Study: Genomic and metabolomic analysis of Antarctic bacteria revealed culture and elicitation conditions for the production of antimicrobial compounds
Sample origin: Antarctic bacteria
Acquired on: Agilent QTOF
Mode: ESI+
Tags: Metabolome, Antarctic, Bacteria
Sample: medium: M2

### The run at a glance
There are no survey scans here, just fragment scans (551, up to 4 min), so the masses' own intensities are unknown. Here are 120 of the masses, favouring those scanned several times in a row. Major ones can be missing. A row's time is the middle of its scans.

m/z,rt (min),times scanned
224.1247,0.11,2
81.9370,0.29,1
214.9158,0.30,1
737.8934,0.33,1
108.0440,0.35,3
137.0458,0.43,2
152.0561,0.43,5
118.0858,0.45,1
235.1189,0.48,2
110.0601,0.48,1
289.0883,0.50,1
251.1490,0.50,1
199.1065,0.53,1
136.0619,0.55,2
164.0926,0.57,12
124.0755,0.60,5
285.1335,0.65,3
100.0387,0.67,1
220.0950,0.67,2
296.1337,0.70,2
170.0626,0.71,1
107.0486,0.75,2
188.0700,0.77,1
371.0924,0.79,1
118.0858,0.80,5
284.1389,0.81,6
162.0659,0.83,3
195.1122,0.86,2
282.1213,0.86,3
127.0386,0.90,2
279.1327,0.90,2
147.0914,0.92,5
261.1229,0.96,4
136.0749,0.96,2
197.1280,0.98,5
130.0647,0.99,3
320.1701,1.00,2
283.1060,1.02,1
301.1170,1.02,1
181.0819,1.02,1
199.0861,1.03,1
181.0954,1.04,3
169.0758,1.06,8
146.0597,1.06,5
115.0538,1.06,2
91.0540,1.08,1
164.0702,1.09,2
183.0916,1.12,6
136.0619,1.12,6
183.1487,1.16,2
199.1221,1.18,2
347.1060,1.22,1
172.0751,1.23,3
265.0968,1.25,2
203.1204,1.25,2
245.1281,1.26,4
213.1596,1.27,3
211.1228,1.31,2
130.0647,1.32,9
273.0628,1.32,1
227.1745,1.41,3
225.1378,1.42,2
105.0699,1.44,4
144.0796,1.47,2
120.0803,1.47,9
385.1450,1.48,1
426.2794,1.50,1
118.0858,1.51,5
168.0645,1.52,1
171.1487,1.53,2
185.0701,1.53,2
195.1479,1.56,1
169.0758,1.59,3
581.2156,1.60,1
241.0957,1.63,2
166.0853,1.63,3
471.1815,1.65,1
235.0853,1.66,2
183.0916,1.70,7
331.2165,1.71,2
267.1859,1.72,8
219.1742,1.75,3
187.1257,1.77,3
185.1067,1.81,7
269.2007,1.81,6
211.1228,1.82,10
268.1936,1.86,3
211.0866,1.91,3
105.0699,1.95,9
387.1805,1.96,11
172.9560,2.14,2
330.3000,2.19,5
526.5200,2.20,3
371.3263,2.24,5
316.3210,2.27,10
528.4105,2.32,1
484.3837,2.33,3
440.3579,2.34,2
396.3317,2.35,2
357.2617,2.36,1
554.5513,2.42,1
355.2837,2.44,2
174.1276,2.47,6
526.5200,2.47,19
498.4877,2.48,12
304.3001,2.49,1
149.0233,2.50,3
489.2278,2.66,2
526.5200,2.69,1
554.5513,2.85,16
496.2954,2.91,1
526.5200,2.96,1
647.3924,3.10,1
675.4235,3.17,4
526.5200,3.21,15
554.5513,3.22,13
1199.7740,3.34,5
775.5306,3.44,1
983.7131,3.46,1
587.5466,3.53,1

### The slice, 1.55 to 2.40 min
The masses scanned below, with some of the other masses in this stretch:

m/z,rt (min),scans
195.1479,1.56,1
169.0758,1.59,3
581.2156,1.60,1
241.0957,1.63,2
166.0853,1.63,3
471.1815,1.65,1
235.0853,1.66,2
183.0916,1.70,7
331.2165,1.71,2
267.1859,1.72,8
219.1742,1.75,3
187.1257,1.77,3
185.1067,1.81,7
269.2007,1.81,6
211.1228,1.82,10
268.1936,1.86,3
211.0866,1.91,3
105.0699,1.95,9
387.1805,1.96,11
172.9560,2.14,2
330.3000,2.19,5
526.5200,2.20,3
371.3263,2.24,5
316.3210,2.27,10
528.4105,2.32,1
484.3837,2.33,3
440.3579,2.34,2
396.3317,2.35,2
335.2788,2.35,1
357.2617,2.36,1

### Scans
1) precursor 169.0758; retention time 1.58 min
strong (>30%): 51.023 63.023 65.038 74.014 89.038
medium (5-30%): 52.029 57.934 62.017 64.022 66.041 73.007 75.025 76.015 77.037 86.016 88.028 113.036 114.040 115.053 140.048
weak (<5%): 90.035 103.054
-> Tentatively Norharman, c1ccc2c(c1)[nH]c1cnccc12 (C11H8N2, [M+H]+). Confidence 0.52.
Annotated peaks:
- 51.023 = C4H3+
- 63.023 = C5H3+
- 65.038 = C5H5+
- 77.037 = C6H5+ (C5H4N2 lost)
- 89.038 = C7H5+ (C4H4N2 lost)
- 90.035 = C6H4N+ (C5H5N lost)
- 103.054 = C8H7+ (C3H2N2 lost)
- 115.053 = C9H7+ (C2H2N2 lost)
- 140.048 = C10H6N+ (CH3N lost)
Structure candidates for C11H8N2 [M+H]+, most likely first:
- Norharman, c1ccc2c(c1)[nH]c1cnccc12: 0.52
- C1=Cc2c[nH]c3cccc(c23)C=N1: 0.04
- not listed: 0.44

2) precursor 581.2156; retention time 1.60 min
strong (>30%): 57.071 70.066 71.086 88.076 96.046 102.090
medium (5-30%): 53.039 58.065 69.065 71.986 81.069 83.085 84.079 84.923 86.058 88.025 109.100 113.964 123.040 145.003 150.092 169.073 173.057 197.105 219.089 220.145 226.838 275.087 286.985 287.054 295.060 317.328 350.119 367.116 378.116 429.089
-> Low-mass fragments fit 88.076 C4H10NO+, 86.058 C4H8NO+, 84.079 C5H10N+, 83.085 C6H11+, 71.086 C5H11+, 70.066 C4H8N+, 58.065 C3H8N+, 57.071 C4H9+, 53.039 C4H5+. Possible markers: 70.066 (proline immonium).

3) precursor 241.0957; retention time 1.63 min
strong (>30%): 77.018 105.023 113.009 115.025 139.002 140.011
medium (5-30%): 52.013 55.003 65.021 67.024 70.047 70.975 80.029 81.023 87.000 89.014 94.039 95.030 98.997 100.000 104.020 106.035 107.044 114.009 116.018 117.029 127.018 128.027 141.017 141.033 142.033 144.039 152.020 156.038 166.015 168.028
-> Best ion formula, uncertain: C14H13N2O2+. A better scan would help confirm this. Some main peaks are unassigned, so the spectrum may be mixed.

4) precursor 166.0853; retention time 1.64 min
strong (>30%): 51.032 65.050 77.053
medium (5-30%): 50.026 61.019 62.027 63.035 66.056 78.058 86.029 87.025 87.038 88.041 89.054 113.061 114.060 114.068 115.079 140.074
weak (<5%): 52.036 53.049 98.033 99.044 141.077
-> Best ion formula, uncertain: C9H12NO2+. A better scan would help confirm this. Some main peaks are unassigned, so the spectrum may be mixed.

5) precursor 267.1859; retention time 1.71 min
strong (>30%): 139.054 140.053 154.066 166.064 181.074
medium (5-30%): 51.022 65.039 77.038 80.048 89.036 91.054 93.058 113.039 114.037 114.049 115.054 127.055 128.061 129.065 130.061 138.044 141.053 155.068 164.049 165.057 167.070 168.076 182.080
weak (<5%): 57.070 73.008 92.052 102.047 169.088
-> Reads as calcium adduct ion (CaC14H29NO+). Confidence 0.55.

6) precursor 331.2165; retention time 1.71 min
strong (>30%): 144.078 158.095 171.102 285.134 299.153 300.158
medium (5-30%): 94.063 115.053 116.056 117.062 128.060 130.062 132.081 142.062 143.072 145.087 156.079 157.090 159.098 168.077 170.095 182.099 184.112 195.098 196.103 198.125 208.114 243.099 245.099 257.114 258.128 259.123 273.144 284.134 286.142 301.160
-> Tentatively CN1C(=CC2=[N+](C)c3ccccc3C2(C)C)C(C)(C)c2ccccc21 (C23H27N2, [M]+). Some main peaks are unassigned, so the spectrum may be mixed.

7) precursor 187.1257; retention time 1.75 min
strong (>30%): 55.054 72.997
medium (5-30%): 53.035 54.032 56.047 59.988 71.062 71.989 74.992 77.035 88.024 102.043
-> Low-mass fragments fit 71.062 C3H7N2+, 55.054 C4H7+. Formula candidates: C9H19N2S+, score 0.34.

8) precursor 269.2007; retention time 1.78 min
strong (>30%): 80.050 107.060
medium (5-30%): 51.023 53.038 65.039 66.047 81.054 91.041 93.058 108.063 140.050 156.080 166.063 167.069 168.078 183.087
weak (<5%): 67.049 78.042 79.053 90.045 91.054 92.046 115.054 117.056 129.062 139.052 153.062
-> Likely 6PPD, CC(C)CC(C)Nc1ccc(Nc2ccccc2)cc1 (C18H24N2, [M+H]+). Confidence 0.88.
Annotated peaks:
- 51.023 = C4H3+
- 53.038 = C4H5+
- 65.039 = C5H5+
- 79.053 = C6H7+
- 80.050 = C5H6N+
- 91.054 = C7H7+
- 107.060 = C6H7N2+
- 115.054 = C9H7+
- 139.052 = C11H7+
- 140.050 = C10H6N+
- 156.080 = C11H10N+
Structure candidates for C18H24N2 [M+H]+, most likely first:
- 6PPD, CC(C)CC(C)Nc1ccc(Nc2ccccc2)cc1: 0.88
- 4-N-hexan-2-yl-1-N-phenylbenzene-1,4-diamine, CCCCC(C)Nc1ccc(Nc2ccccc2)cc1: 0.04
- not listed: 0.08

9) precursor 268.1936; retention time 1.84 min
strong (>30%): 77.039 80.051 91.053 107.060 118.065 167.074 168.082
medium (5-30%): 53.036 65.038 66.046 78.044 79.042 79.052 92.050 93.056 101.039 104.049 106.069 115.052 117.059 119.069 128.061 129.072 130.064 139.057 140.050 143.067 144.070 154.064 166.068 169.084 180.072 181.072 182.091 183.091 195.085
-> Low-mass fragments fit 80.051 C5H6N+, 77.039 C6H5+.

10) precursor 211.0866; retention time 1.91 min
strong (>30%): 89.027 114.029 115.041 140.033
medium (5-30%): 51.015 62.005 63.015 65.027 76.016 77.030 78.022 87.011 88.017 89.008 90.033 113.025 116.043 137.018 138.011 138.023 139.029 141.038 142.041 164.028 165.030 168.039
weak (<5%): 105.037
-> Likely formula C13H10N2O ([M+H]+, ion C13H11N2O+). A better scan would help confirm this. Confidence 0.80.

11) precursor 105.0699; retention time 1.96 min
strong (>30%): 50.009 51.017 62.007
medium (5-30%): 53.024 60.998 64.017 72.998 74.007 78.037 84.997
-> Ion formula C8H9+; adduct and structure open. Some main peaks are unassigned, so the spectrum may be mixed.

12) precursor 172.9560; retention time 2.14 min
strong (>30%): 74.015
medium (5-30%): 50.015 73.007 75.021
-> Likely inorganic or metal-containing ion. A better scan would help confirm this. Confidence 0.78.

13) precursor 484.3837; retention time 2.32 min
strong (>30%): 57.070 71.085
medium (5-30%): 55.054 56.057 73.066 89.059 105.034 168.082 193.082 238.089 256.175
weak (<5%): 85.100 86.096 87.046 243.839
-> Likely formula C24H50O8 ([M+NH4]+, ion C24H54NO8+). Confidence 0.88. Class: Organooxygen compounds.
Annotated peaks:
- 55.054 = C4H7+
- 57.070 = C4H9+
- 71.085 = C5H11+
- 73.066 = C4H9O+
- 85.100 = C6H13+
- 89.059 = C4H9O2+
- 105.034 = C7H5O+
Structure candidates for C24H50O8 [M+NH4]+, most likely first:
- CCCCCCCCCCOCCOCCOCCOCCOCCOCCOCCO: 0.50
- CC(C)CCCCCCCOCCOCCOCCOCCOCCOCCOCCO: 0.05
- CCCCCCCCOCCOCCOCCOCCOCCOCCOCCOCC: 0.04
- not listed: 0.41

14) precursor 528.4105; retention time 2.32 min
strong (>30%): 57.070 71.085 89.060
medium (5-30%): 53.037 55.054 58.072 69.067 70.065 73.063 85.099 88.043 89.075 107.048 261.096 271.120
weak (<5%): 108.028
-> Tentatively CCCCCCCCCCOCCOCCOCCOCCOCCOCCOCCOCCO or a related isomer (C26H54O9, [M+NH4]+). Confidence 0.61. Class: Organooxygen compounds.
Annotated peaks:
- 55.054 = C4H7+
- 57.070 = C4H9+
- 71.085 = C5H11+
- 73.063 = C4H9O+
- 89.060 = C4H9O2+
- 107.048 = C7H7O+

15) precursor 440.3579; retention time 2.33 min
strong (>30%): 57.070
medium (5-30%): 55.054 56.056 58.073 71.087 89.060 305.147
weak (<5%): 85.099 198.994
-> Likely formula C22H46O7 ([M+NH4]+, ion C22H50NO7+). Confidence 0.83. Class: Organooxygen compounds.
Annotated peaks:
- 55.054 = C4H7+
- 57.070 = C4H9+
- 71.087 = C5H11+
- 85.099 = C6H13+
- 89.060 = C4H9O2+
Structure candidates for C22H46O7 [M+NH4]+, most likely first:
- CCCCCCCCCCOCCOCCOCCOCCOCCOCCO: 0.50
- not listed: 0.50

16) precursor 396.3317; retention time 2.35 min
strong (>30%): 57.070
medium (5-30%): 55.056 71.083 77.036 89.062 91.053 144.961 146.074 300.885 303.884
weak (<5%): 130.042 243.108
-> Likely formula C20H42O6 ([M+NH4]+, ion C20H46NO6+). A better scan would help confirm this. Confidence 0.72.
Annotated peaks:
- 57.070 = C4H9+
- 91.053 = C7H7+
Structure candidates for C20H42O6 [M+NH4]+, most likely first:
- 2-[2-[2-[2-(2-decoxyethoxy)ethoxy]ethoxy]ethoxy]ethanol, CCCCCCCCCCOCCOCCOCCOCCOCCO: 0.27
- CCCCCCC(C)CCOCCOCCOCCOCCOCCO: 0.04
- not listed: 0.69

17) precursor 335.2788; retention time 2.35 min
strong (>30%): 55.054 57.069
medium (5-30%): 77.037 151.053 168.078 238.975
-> Best ion formula, uncertain: C18H39O5+. Confidence 0.72.
Annotated peaks:
- 55.054 = C4H7+
- 57.069 = C4H9+
- 77.037 = C6H5+
Structure candidates for C18H38O5 [M+H]+, most likely first:
- 2-[2-[2-(2-decoxyethoxy)ethoxy]ethoxy]ethanol, CCCCCCCCCCOCCOCCOCCOCCO: 0.25
- 2-[2-[2-[2-(8-methylnonoxy)ethoxy]ethoxy]ethoxy]ethanol, CC(C)CCCCCCCOCCOCCOCCOCCO: 0.04
- 2-[2-[2-[2-(3-methylnonoxy)ethoxy]ethoxy]ethoxy]ethanol, CCCCCCC(C)CCOCCOCCOCCOCCO: 0.03
- not listed: 0.68

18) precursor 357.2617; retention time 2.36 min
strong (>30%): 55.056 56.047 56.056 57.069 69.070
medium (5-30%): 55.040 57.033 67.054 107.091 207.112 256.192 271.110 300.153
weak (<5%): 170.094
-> Best ion formula, uncertain: C18H38NaO5+. Another ion of the same compound would help confirm this.

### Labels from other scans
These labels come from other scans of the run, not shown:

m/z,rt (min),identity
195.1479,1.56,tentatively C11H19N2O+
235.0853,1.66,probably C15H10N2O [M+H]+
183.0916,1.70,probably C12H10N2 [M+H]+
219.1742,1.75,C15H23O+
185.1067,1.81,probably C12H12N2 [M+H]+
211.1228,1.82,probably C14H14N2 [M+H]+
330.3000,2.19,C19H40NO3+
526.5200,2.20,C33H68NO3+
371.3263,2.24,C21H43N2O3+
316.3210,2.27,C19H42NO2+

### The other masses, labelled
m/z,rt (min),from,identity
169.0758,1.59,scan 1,"tentatively Norharman, C11H8N2 [M+H]+"
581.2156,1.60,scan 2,not assigned
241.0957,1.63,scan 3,tentatively C14H13N2O2+ (the spectrum may be mixed)
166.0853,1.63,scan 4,tentatively C9H12NO2+ (the spectrum may be mixed)
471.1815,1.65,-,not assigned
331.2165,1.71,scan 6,"tentatively CN1C(=CC2=[N+](C)c3ccccc3C2(C)C)C(C)(C)c2ccccc21, C23H27N2 [M]+ (the spectrum may be mixed), usually a lab contaminant"
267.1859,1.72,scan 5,probably a calcium adduct ion
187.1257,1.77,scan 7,not assigned
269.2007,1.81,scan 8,"likely 6PPD, C18H24N2 [M+H]+, usually a lab contaminant"
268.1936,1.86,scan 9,not assigned
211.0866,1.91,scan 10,probably C13H10N2O [M+H]+
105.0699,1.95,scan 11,probably C8H9+ (the spectrum may be mixed)
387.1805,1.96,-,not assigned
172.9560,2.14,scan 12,probably an inorganic or metal-containing ion
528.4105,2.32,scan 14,"tentatively CCCCCCCCCCOCCOCCOCCOCCOCCOCCOCCOCCO or an isomer, C26H54O9 [M+NH4]+, usually a lab contaminant"
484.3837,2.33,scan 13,probably C24H50O8 [M+NH4]+
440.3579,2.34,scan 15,probably C22H46O7 [M+NH4]+
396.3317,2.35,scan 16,probably C20H42O6 [M+NH4]+
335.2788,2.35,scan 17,tentatively C18H39O5+
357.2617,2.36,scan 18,tentatively C18H38NaO5+